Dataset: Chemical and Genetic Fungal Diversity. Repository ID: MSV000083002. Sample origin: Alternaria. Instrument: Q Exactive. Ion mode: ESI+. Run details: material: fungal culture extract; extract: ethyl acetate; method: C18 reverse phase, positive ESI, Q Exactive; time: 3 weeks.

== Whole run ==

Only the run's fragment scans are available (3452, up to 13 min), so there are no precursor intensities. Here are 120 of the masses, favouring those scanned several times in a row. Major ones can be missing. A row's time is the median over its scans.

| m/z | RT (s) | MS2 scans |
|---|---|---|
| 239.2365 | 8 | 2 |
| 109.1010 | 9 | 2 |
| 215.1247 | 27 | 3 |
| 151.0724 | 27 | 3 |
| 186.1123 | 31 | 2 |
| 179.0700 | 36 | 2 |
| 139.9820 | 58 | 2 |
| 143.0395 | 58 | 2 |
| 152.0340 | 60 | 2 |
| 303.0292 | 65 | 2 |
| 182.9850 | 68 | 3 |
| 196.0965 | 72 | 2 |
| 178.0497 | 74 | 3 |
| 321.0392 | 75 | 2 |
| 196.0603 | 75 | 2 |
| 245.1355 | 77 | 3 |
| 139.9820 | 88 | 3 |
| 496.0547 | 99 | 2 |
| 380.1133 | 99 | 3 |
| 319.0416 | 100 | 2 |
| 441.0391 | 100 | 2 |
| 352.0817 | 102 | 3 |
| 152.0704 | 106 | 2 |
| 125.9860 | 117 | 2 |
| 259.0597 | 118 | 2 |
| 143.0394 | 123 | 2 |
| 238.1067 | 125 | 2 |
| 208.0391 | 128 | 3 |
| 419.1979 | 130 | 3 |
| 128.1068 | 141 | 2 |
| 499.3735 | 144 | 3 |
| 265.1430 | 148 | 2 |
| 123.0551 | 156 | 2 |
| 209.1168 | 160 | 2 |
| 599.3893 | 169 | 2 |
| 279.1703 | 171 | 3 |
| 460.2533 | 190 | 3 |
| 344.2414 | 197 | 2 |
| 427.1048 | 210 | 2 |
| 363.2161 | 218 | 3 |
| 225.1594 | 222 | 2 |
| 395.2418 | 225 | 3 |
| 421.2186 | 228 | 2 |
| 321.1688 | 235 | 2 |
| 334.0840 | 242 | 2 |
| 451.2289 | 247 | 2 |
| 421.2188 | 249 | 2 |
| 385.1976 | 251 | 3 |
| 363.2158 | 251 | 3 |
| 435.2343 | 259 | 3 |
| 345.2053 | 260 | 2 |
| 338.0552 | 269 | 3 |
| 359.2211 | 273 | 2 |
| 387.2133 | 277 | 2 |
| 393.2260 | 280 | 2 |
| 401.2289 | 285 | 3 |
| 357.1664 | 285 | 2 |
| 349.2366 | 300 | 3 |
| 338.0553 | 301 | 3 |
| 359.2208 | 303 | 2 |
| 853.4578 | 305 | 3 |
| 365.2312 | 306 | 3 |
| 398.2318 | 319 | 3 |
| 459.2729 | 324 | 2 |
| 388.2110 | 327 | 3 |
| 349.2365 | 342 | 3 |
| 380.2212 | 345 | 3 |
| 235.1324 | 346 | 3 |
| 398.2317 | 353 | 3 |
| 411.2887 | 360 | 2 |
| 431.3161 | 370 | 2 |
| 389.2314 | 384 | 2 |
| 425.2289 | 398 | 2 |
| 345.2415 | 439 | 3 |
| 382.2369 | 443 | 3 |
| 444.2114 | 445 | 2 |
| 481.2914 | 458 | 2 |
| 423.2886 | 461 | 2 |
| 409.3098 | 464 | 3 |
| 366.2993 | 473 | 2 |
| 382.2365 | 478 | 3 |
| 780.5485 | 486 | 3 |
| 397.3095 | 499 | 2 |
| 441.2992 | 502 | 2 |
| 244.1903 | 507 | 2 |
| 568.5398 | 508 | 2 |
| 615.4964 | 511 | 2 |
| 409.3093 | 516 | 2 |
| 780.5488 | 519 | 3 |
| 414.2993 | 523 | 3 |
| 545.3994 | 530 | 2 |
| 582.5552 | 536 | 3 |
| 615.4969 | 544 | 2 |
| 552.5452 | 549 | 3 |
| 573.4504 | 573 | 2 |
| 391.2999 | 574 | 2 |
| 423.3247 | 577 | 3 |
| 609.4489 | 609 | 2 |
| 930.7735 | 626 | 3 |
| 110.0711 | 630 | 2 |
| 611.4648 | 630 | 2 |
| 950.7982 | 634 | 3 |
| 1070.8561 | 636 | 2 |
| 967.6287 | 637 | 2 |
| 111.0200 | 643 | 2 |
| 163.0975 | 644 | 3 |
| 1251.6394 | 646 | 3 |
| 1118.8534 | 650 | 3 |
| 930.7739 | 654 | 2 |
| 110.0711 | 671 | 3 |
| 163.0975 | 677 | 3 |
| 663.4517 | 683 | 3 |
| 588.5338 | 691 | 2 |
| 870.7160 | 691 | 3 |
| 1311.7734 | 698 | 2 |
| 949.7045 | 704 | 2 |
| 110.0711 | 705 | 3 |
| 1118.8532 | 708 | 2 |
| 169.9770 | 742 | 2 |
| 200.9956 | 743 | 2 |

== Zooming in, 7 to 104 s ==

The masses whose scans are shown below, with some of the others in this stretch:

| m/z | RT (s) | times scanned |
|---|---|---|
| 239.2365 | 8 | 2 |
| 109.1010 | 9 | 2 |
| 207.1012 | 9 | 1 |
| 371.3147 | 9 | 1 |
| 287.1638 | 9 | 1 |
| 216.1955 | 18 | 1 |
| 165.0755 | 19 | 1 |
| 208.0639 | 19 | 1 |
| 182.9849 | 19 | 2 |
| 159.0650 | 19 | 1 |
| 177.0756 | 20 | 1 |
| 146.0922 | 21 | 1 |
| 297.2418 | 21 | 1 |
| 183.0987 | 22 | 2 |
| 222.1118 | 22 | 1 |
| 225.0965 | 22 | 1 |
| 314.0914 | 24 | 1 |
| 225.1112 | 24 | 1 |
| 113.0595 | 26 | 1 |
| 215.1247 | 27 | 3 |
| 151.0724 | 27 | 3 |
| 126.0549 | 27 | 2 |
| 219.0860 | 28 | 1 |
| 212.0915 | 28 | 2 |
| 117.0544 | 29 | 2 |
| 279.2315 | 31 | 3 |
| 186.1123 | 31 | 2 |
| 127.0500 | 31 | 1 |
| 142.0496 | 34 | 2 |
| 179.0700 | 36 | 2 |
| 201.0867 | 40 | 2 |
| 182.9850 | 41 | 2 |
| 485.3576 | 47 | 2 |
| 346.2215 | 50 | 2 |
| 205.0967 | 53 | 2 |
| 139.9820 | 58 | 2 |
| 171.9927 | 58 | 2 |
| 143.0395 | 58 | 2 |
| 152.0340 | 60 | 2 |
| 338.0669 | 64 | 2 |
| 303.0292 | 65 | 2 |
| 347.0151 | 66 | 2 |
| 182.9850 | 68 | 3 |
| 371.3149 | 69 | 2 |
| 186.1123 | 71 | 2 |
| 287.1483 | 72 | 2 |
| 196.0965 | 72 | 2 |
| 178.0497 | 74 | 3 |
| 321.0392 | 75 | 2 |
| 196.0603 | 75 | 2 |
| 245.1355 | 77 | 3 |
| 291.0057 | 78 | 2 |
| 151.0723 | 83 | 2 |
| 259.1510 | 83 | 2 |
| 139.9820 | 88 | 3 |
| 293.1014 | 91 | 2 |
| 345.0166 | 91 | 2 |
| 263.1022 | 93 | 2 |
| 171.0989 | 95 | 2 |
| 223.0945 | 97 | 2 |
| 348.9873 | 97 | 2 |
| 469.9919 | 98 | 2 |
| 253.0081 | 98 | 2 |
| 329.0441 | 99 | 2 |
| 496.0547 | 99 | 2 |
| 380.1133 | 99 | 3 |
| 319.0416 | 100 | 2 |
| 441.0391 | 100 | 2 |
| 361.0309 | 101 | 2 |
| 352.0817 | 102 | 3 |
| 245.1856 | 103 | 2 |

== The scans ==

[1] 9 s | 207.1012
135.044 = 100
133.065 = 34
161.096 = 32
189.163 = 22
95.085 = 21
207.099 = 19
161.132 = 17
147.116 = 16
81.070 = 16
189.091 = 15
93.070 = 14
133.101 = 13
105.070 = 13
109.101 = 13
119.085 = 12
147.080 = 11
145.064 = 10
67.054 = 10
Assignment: Ion formula C12H15O3+; adduct and structure open. (p = 0.99).
Peak assignments: 67.054 = C5H7+ (C7H8O3 lost) | 81.070 = C6H9+ (C6H6O3 lost) | 93.070 = C7H9+ (C5H6O3 lost) | 95.085 = C7H11+ (C5H4O3 lost) | 105.070 = C8H9+ (C4H6O3 lost) | 109.101 = C8H13+ (C4H2O3 lost) | 119.085 = C9H11+ (C3H4O3 lost) | 133.065 = C9H9O+ (C3H6O2 lost) | 133.101 = C10H13+ (C2H2O3 lost) | 135.044 = C8H7O2+ (C4H8O lost) | 145.064 = C10H9O+ (C2H6O2 lost) | 147.080 = C10H11O+ (C2H4O2 lost) | 161.096 = C11H13O+ (CH2O2 lost) | 189.091 = C12H13O2+ (H2O lost) | 207.099 = C12H15O3+ precursor

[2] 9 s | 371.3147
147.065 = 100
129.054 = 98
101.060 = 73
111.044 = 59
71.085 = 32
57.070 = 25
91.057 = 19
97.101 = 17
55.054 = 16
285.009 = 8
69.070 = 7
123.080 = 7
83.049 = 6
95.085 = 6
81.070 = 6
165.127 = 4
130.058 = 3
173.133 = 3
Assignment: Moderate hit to Di(2-ethylhexyl) adipate, C(CC)(CCCC)COC(=O)CCCCC(=O)OCC(CC)CCCC; C22H42O4 as [M+H]+. The formula is firmer than the structure.
Peak assignments: 55.054 = C4H7+ | 57.070 = C4H9+ | 71.085 = C5H11+ | 83.049 = C5H7O+ | 101.060 = C5H9O2+ | 111.044 = C6H7O2+ | 129.054 = C6H9O3+ | 147.065 = C6H11O4+

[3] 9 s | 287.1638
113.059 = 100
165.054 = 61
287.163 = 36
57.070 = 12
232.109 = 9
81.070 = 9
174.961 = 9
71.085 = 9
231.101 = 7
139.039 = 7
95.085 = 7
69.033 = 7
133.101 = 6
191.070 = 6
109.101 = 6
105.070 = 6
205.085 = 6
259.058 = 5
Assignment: Ion formula C18H23O3+; adduct and structure open. (p = 0.99).
Peak assignments: 57.070 = C4H9+ | 69.033 = C4H5O+ | 71.085 = C5H11+ | 81.070 = C6H9+ | 95.085 = C7H11+ (C11H12O3 lost) | 105.070 = C8H9+ (C10H14O3 lost) | 109.101 = C8H13+ (C10H10O3 lost) | 113.059 = C6H9O2+ (C12H14O lost) | 133.101 = C10H13+ (C8H10O3 lost) | 139.039 = C7H7O3+ (C11H16 lost) | 165.054 = C9H9O3+ (C9H14 lost) | 191.070 = C11H11O3+ (C7H12 lost) | 205.085 = C12H13O3+ (C6H10 lost) | 231.101 = C14H15O3+ (C4H8 lost) | 287.163 = C18H23O3+ precursor

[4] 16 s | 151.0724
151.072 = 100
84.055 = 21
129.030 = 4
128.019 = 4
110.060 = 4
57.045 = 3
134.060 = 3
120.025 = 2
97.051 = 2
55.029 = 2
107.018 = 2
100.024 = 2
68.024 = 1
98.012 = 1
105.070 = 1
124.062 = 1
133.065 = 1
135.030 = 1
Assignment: Ion formula C5H7N6+; adduct and structure open. Possibly formed in the source. (p = 0.93).
Peak assignments: 55.029 = C2H3N2+ (C3H4N4 lost) | 57.045 = C2H5N2+ (C3H2N4 lost) | 84.055 = C3H6N3+ (C2HN3 lost) | 151.072 = C5H7N6+ precursor

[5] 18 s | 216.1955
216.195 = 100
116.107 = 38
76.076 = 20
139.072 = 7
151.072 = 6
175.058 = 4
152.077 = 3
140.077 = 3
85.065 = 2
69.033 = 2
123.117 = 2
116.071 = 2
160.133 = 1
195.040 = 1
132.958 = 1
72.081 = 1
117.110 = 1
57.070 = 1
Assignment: Ion C12H26NO2+, likely [M+H]+ of C12H25NO2; structure open. (p = 0.93).
Peak assignments: 69.033 = C4H5O+ | 76.076 = C3H10NO+ (C9H16O lost) | 85.065 = C5H9O+ (C7H17NO lost) | 116.071 = C5H10NO2+ (C7H16 lost) | 116.107 = C6H14NO+ (C6H12O lost) | 123.117 = C9H15+ | 216.195 = C12H26NO2+ precursor

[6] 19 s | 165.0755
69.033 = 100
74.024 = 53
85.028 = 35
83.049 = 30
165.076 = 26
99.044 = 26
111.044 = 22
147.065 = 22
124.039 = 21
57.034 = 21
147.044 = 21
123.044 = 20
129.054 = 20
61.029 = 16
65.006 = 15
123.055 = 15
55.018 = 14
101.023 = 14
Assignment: Ion formula C6H13O5+; adduct and structure open. (p = 1.00).
Peak assignments: 55.018 = C3H3O+ | 57.034 = C3H5O+ (C3H8O4 lost) | 61.029 = C2H5O2+ (C4H8O3 lost) | 69.033 = C4H5O+ | 83.049 = C5H7O+ | 85.028 = C4H5O2+ | 99.044 = C5H7O2+ | 101.023 = C4H5O3+ | 111.044 = C6H7O2+ (3 H2O lost) | 129.054 = C6H9O3+ (2 H2O lost) | 147.065 = C6H11O4+ (H2O lost) | 165.076 = C6H13O5+ precursor
Possible structures (probability): Mannitol, OCC(O)C(O)C(O)C(O)CO as [M+H-H2O]+: 0.09 | 1,5-anhydro-glucitol, OCC1OCC(O)C(O)C1O as [M+H]+: 0.09 | 2-[(1R)-1,2-dihydroxyethyl]oxolane-3,4-diol, OCC(O)C1OCC(O)C1O as [M+H]+: 0.07 | 3,4,5-trihydroxy-2-(hydroxymethyl)pentanal, O=CC(CO)C(O)C(O)CO as [M+H]+: 0.05 | other: 0.70

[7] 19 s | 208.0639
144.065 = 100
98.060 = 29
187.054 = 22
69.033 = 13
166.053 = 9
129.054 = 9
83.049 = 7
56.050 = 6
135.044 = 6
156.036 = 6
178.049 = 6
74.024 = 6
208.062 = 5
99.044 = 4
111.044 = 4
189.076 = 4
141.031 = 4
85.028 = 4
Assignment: Ion C7H14NO4S+, likely [M+H]+ of C7H13NO4S; structure open. (p = 0.96).
Peak assignments: 56.050 = C3H6N+ (C4H8O4S lost) | 69.033 = C4H5O+ (C3H9NO3S lost) | 74.024 = C2H4NO2+ (C5H10O2S lost) | 83.049 = C5H7O+ (C2H7NO3S lost) | 98.060 = C5H8NO+ (C2H6O3S lost) | 99.044 = C5H7O2+ (C2H7NO2S lost) | 111.044 = C6H7O2+ | 129.054 = C6H9O3+ (CH5NOS lost) | 144.065 = C6H10NO3+ (CH4OS lost) | 166.053 = C5H12NO3S+ (C2H2O lost) | 208.062 = C7H14NO4S+ precursor
Possible structures for C7H13NO4S [M+H]+ (probability): N-Acetylmethionine sulfoxide, CC(=O)NC(CCS(C)=O)C(=O)O: 0.46 | other: 0.54

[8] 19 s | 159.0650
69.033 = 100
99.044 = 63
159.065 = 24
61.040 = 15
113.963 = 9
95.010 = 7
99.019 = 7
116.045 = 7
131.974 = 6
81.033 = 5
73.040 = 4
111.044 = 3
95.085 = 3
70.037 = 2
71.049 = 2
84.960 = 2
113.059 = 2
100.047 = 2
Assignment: Ion formula C7H11O4+; adduct and structure open. (p = 1.00).
Peak assignments: 69.033 = C4H5O+ (C3H6O3 lost) | 81.033 = C5H5O+ (C2H6O3 lost) | 99.044 = C5H7O2+ (C2H4O2 lost) | 159.065 = C7H11O4+ precursor

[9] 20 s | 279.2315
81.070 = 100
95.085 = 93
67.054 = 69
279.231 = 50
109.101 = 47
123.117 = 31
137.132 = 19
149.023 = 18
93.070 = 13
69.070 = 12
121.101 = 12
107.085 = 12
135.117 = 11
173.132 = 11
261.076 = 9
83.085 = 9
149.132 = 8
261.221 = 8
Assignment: Ion formula C18H31O2+; adduct and structure open. (p = 1.00).
Peak assignments: 67.054 = C5H7+ | 69.070 = C5H9+ | 81.070 = C6H9+ (C12H22O2 lost) | 83.085 = C6H11+ (C12H20O2 lost) | 93.070 = C7H9+ (C11H22O2 lost) | 95.085 = C7H11+ (C11H20O2 lost) | 107.085 = C8H11+ (C10H20O2 lost) | 109.101 = C8H13+ (C10H18O2 lost) | 123.117 = C9H15+ (C9H16O2 lost) | 135.117 = C10H15+ (C8H16O2 lost) | 137.132 = C10H17+ (C8H14O2 lost) | 149.132 = C11H17+ (C7H14O2 lost) | 261.221 = C18H29O+ (H2O lost) | 279.231 = C18H31O2+ precursor

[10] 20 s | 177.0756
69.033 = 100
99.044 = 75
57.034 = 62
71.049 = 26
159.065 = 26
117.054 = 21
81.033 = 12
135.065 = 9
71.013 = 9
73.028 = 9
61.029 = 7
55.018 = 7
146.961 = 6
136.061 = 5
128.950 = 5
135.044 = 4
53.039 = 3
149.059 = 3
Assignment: Ion formula C7H13O5+; adduct and structure open. (p = 1.00).
Peak assignments: 55.018 = C3H3O+ (C4H10O4 lost) | 57.034 = C3H5O+ (C4H8O4 lost) | 61.029 = C2H5O2+ (C5H8O3 lost) | 69.033 = C4H5O+ (C3H8O4 lost) | 71.013 = C3H3O2+ (C4H10O3 lost) | 71.049 = C4H7O+ (C3H6O4 lost) | 73.028 = C3H5O2+ (C4H8O3 lost) | 81.033 = C5H5O+ | 99.044 = C5H7O2+ (C2H6O3 lost) | 117.054 = C5H9O3+ (C2H4O2 lost) | 135.065 = C5H11O4+ (C2H2O lost) | 159.065 = C7H11O4+ (H2O lost)

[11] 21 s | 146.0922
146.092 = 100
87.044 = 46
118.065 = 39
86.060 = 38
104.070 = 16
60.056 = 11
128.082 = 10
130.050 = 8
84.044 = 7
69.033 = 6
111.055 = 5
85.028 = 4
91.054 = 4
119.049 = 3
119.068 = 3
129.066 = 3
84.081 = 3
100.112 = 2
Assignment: Ion C5H12N3O2+, likely [M+H]+ of C5H11N3O2; structure open. (p = 0.99).
Peak assignments: 69.033 = C4H5O+ (CH7N3O lost) | 84.044 = C4H6NO+ (CH6N2O lost) | 85.028 = C4H5O2+ (CH7N3 lost) | 86.060 = C4H8NO+ (CH4N2O lost) | 87.044 = C4H7O2+ (CH5N3 lost) | 104.070 = C4H10NO2+ (CH2N2 lost) | 111.055 = C5H7N2O+ (H2O + NH3 lost) | 128.082 = C5H10N3O+ (H2O lost) | 129.066 = C5H9N2O2+ (NH3 lost) | 146.092 = C5H12N3O2+ precursor
Possible structures for C5H11N3O2 [M+H]+ (probability): 4-guanidinobutanoic acid, NC(N)=NCCCC(=O)O: 0.17 | 4-(hydrazinylmethylideneamino)butanoic acid, NN=CNCCCC(=O)O: 0.14 | other: 0.69

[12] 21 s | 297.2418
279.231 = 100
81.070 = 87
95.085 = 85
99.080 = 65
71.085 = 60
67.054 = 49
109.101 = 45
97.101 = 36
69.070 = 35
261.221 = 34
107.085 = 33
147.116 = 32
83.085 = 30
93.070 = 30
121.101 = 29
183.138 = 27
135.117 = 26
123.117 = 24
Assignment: Ion formula C18H33O3+; adduct and structure open. (p = 1.00).
Peak assignments: 67.054 = C5H7+ | 69.070 = C5H9+ | 71.085 = C5H11+ | 81.070 = C6H9+ | 83.085 = C6H11+ | 93.070 = C7H9+ | 95.085 = C7H11+ | 97.101 = C7H13+ | 99.080 = C6H11O+ (C12H22O2 lost) | 107.085 = C8H11+ (C10H22O3 lost) | 109.101 = C8H13+ (C10H20O3 lost) | 123.117 = C9H15+ (C9H18O3 lost) | 135.117 = C10H15+ (C8H18O3 lost) | 147.116 = C11H15+ | 183.138 = C11H19O2+ (C7H14O lost) | 261.221 = C18H29O+ (2 H2O lost) | 279.231 = C18H31O2+ (H2O lost)

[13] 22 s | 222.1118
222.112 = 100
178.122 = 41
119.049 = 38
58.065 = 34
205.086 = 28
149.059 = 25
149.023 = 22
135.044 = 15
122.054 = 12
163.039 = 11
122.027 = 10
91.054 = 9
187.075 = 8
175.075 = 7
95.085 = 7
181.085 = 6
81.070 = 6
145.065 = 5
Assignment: Ion formula C12H16NO3+; adduct and structure open. (p = 0.99).
Peak assignments: 58.065 = C3H8N+ (C9H8O3 lost) | 81.070 = C6H9+ (C6H7NO3 lost) | 91.054 = C7H7+ (C5H9NO3 lost) | 95.085 = C7H11+ (C5H5NO3 lost) | 119.049 = C8H7O+ (C4H9NO2 lost) | 135.044 = C8H7O2+ (C4H9NO lost) | 145.065 = C10H9O+ (C2H7NO2 lost) | 149.023 = C8H5O3+ (C4H11N lost) | 149.059 = C9H9O2+ (C3H7NO lost) | 163.039 = C9H7O3+ (C3H9N lost) | 175.075 = C11H11O2+ (CH5NO lost) | 178.122 = C11H16NO+ (CO2 lost) | 181.085 = C10H13O3+ (C2H3N lost) | 187.075 = C12H11O2+ (H2O + NH3 lost) | 205.086 = C12H13O3+ (NH3 lost) | 222.112 = C12H16NO3+ precursor

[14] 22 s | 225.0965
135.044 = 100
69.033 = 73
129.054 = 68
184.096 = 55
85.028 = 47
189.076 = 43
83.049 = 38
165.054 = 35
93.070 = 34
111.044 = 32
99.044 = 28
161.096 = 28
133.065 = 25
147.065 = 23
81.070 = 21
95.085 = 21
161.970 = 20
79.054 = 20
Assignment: Ion C8H17O7+, likely [M+H]+ of C8H16O7; structure open. (p = 0.96).
Peak assignments: 69.033 = C4H5O+ | 79.054 = C6H7+ | 81.070 = C6H9+ | 83.049 = C5H7O+ | 85.028 = C4H5O2+ | 93.070 = C7H9+ | 95.085 = C7H11+ | 99.044 = C5H7O2+ | 111.044 = C6H7O2+ | 129.054 = C6H9O3+ | 135.044 = C8H7O2+ | 147.065 = C6H11O4+ (C2H6O3 lost) | 189.076 = C8H13O5+ (2 H2O lost)

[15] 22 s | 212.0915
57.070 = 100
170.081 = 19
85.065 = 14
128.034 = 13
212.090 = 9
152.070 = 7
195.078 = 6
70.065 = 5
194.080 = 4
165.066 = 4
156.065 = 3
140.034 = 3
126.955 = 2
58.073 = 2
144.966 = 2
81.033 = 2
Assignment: Ion formula C10H14NO4+; adduct and structure open. (p = 1.00).
Peak assignments: 57.070 = C4H9+ (C6H5NO4 lost) | 70.065 = C4H8N+ (C6H6O4 lost) | 85.065 = C5H9O+ (C5H5NO3 lost) | 128.034 = C5H6NO3+ (C5H8O lost) | 152.070 = C8H10NO2+ (C2H4O2 lost) | 170.081 = C8H12NO3+ (C2H2O lost) | 212.090 = C10H14NO4+ precursor

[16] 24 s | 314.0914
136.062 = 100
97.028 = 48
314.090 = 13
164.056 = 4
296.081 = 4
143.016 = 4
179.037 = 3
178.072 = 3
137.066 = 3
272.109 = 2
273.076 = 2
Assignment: Level 3: C11H15N5O4S | [M+H]+ | 5'-Deoxy-5'-(methylsulfinyl)adenosine or isomer | CS(=O)CC1OC(n2cnc3c(N)ncnc32)C(O)C1O. Compound class: 5'-deoxyribonucleosides.
Peak assignments: 97.028 = C5H5O2+ | 136.062 = C5H6N5+ (C6H10O4S lost) | 143.016 = C6H7O2S+ (C5H9N5O2 lost) | 164.056 = C6H6N5O+ (C5H10O3S lost) | 178.072 = C7H8N5O+ (C4H8O3S lost) | 314.090 = C11H16N5O4S+ precursor

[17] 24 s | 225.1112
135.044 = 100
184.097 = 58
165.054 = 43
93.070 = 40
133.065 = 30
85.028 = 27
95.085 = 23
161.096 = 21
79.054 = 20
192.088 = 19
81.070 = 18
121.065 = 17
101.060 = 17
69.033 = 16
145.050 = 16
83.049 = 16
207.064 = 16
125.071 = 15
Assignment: Ion C12H17O4+, likely [M+H]+ of C12H16O4; structure open. (p = 0.94).
Peak assignments: 69.033 = C4H5O+ (C8H12O3 lost) | 79.054 = C6H7+ (C6H10O4 lost) | 81.070 = C6H9+ (C6H8O4 lost) | 83.049 = C5H7O+ (C7H10O3 lost) | 85.028 = C4H5O2+ (C8H12O2 lost) | 93.070 = C7H9+ (C5H8O4 lost) | 95.085 = C7H11+ (C5H6O4 lost) | 101.060 = C5H9O2+ (C7H8O2 lost) | 121.065 = C8H9O+ (C4H8O3 lost) | 133.065 = C9H9O+ (C3H8O3 lost) | 135.044 = C8H7O2+ (C4H10O2 lost) | 145.050 = C6H9O4+ (C6H8 lost) | 161.096 = C11H13O+ (CH2O2 + H2O lost) | 165.054 = C9H9O3+ (C3H8O lost)

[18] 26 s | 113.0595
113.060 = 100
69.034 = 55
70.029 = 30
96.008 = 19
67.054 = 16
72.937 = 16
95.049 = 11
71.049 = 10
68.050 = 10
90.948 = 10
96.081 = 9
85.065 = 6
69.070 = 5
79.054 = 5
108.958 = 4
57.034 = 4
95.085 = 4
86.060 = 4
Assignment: Ion formula C6H9O2+; adduct and structure open. Possibly formed in the source. (p = 1.00).
Peak assignments: 57.034 = C3H5O+ (C3H4O lost) | 67.054 = C5H7+ (CH2O2 lost) | 69.034 = C4H5O+ (C2H4O lost) | 69.070 = C5H9+ (CO2 lost) | 71.049 = C4H7O+ (C2H2O lost) | 85.065 = C5H9O+ (CO lost) | 95.049 = C6H7O+ (H2O lost) | 113.060 = C6H9O2+ precursor

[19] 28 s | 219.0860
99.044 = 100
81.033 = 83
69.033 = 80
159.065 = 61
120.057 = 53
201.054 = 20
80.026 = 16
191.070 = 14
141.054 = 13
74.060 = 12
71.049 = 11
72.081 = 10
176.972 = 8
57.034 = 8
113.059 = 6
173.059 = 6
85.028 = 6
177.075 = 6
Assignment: Ion C9H15O6+, likely [M+H]+ of C9H14O6; structure open. (p = 0.95).
Peak assignments: 57.034 = C3H5O+ (C6H10O5 lost) | 69.033 = C4H5O+ (C5H10O5 lost) | 71.049 = C4H7O+ (C5H8O5 lost) | 80.026 = C5H4O+• | 81.033 = C5H5O+ (C4H10O5 lost) | 85.028 = C4H5O2+ (C5H10O4 lost) | 99.044 = C5H7O2+ (C4H8O4 lost) | 113.059 = C6H9O2+ (C3H6O4 lost) | 120.057 = C8H8O+• | 141.054 = C7H9O3+ (C2H6O3 lost) | 159.065 = C7H11O4+ (C2H4O2 lost) | 177.075 = C7H13O5+ (C2H2O lost)

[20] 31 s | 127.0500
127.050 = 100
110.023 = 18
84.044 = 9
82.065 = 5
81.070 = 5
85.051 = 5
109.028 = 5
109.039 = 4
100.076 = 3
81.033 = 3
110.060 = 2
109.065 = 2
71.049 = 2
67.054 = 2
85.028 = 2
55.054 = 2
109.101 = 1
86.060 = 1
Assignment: Ion C5H7N2O2+, likely [M+H]+ of C5H6N2O2; structure open. (p = 0.92).
Peak assignments: 55.054 = C4H7+ (CN2O2 lost) | 71.049 = C4H7O+ (CN2O lost) | 84.044 = C4H6NO+ (HNCO lost) | 85.028 = C4H5O2+ (CH2N2 lost) | 109.039 = C5H5N2O+ (H2O lost) | 110.023 = C5H4NO2+ (NH3 lost) | 127.050 = C5H7N2O2+ precursor
Possible structures for C5H6N2O2 [M+H]+ (probability): Thymine, Cc1cnc(O)nc1O: 0.40 | 6-methyl-1H-pyrimidine-2,4-dione, Cc1cc(=O)[nH]c(=O)[nH]1: 0.06 | other: 0.54

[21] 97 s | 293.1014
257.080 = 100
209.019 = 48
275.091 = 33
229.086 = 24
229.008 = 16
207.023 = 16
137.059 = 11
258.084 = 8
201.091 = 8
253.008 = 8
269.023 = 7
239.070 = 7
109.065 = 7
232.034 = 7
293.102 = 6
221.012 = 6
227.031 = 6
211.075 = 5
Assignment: Tentatively Altenuene, COc1cc(O)c2c(c1)C1=CC(O)C(O)CC1(C)OC2=O (C15H16O6, [M+H]+). (p = 0.61).
Peak assignments: 109.065 = C7H9O+ (C8H8O5 lost) | 137.059 = C8H9O2+ (C7H8O4 lost) | 201.091 = C13H13O2+ (C2H4O4 lost) | 211.075 = C14H11O2+ | 229.086 = C14H13O3+ (CH2O2 + H2O lost) | 239.070 = C15H11O3+ (3 H2O lost) | 257.080 = C15H13O4+ (2 H2O lost) | 275.091 = C15H15O5+ (H2O lost) | 293.102 = C15H17O6+ precursor
Possible structures for C15H16O6 [M+H]+ (probability): Altenuene, COc1cc(O)c2c(c1)C1=CC(O)C(O)CC1(C)OC2=O: 0.61 | other: 0.39

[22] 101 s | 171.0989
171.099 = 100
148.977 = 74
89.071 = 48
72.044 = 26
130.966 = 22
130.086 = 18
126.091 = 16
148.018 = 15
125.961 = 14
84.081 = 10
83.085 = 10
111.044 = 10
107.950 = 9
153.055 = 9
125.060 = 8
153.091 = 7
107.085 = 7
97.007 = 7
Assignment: Low-mass fragments fit 130.086 C6H12NO2+, 126.091 C7H12NO+, 125.060 C7H9O2+, 111.044 C6H7O2+. No confident formula. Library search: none.

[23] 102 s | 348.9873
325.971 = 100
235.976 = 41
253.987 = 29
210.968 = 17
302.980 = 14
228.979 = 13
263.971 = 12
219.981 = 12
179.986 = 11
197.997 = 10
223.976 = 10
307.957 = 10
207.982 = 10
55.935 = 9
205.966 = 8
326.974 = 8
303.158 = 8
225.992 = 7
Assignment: Likely inorganic or metal-containing ion. (p = 0.80)

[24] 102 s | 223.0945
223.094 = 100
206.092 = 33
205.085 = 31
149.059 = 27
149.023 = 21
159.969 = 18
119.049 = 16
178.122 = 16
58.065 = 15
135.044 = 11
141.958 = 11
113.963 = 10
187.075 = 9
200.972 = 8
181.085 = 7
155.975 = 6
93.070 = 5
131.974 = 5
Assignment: Ion formula probably C10H16NaO4+. This ion alone may not settle the call.

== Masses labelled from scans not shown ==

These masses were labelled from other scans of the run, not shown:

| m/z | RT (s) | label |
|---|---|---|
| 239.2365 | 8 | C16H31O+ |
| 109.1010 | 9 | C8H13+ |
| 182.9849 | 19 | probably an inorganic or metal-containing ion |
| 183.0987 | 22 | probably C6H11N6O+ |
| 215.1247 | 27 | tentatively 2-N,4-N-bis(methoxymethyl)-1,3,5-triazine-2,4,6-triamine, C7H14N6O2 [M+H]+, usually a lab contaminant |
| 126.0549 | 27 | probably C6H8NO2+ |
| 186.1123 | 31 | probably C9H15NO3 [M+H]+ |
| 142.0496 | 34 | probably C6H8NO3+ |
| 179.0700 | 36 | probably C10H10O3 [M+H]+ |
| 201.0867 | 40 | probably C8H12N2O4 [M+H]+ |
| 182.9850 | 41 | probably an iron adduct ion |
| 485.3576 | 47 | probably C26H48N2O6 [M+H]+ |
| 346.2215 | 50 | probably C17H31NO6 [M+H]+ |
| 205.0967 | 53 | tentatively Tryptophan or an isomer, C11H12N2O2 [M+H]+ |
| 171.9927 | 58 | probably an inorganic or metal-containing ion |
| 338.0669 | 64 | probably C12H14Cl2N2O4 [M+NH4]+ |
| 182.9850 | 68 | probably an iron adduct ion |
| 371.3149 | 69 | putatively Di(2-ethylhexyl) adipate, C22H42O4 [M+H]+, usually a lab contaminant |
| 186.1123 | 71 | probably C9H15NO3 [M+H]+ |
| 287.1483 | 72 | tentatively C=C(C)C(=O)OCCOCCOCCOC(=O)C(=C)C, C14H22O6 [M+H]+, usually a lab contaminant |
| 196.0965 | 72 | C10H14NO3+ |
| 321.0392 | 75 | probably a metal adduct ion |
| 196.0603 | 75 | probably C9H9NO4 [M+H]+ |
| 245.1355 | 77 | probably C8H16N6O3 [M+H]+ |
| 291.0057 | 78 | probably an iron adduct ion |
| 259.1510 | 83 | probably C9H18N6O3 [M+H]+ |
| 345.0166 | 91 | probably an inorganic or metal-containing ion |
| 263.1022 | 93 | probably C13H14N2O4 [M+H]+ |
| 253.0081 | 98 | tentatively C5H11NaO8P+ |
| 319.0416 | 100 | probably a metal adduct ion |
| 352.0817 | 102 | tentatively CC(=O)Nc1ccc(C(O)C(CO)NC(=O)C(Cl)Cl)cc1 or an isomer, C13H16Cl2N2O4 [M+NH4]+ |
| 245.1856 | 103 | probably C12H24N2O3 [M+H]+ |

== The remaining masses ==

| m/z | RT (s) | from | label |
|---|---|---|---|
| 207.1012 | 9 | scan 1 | C12H15O3+ |
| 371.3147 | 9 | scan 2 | tentatively Di(2-ethylhexyl) adipate or an isomer, C22H42O4 [M+H]+, usually a lab contaminant |
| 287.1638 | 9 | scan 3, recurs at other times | C18H23O3+ (perhaps background, or a peak's tail) |
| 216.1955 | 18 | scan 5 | probably C12H25NO2 [M+H]+ |
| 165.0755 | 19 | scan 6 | C6H13O5+ |
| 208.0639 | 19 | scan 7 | probably C7H13NO4S [M+H]+ |
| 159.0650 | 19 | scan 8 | C7H11O4+ |
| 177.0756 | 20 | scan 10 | C7H13O5+ |
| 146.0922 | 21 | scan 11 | probably C5H11N3O2 [M+H]+ |
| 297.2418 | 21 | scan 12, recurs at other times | C18H33O3+ (perhaps background, or a peak's tail) |
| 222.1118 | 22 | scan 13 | C12H16NO3+ |
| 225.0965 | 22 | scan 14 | probably C8H16O7 [M+H]+ |
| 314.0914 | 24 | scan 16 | tentatively 5'-Deoxy-5'-(methylsulfinyl)adenosine or an isomer, C11H15N5O4S [M+H]+ |
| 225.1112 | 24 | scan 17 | probably C12H16O4 [M+H]+ |
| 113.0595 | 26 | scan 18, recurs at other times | C6H9O2+ (perhaps background, or a peak's tail) |
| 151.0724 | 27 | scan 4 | probably C5H7N6+ |
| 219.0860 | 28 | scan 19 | probably C9H14O6 [M+H]+ |
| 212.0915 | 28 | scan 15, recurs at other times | C10H14NO4+ (perhaps background, or a peak's tail) |
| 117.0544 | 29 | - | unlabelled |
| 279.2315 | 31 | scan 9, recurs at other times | C18H31O2+ (perhaps background, or a peak's tail) |
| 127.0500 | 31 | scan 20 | probably C5H6N2O2 [M+H]+ |
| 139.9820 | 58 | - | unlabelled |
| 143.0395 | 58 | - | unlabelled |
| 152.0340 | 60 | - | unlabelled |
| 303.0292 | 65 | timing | probably [M+H-H2O]+ of the molecule that gives 338.0669 (C12H14Cl2N2O4) |
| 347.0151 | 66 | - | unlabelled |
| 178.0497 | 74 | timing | probably [M+H-H2O]+ of the molecule that gives 196.0603 (C9H9NO4) |
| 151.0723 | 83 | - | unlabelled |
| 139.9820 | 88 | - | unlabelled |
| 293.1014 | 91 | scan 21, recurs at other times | tentatively Altenuene, C15H16O6 [M+H]+ (perhaps background, or a peak's tail) |
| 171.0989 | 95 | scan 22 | unlabelled |
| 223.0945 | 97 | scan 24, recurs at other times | tentatively C10H16NaO4+ (perhaps background, or a peak's tail) |
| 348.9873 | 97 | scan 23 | probably an inorganic or metal-containing ion |
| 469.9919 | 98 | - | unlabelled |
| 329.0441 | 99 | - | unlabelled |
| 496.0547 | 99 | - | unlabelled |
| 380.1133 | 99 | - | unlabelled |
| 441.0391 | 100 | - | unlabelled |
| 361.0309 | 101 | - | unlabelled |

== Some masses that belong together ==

- At 64 s, 2 masses probably come from one molecule, C12H14Cl2N2O4: 338.0669 [M+NH4]+ and 303.0292 [M+H-H2O]+.
- At 75 s, 2 masses probably come from one molecule, C9H9NO4: 196.0603 [M+H]+ and 178.0497 [M+H-H2O]+.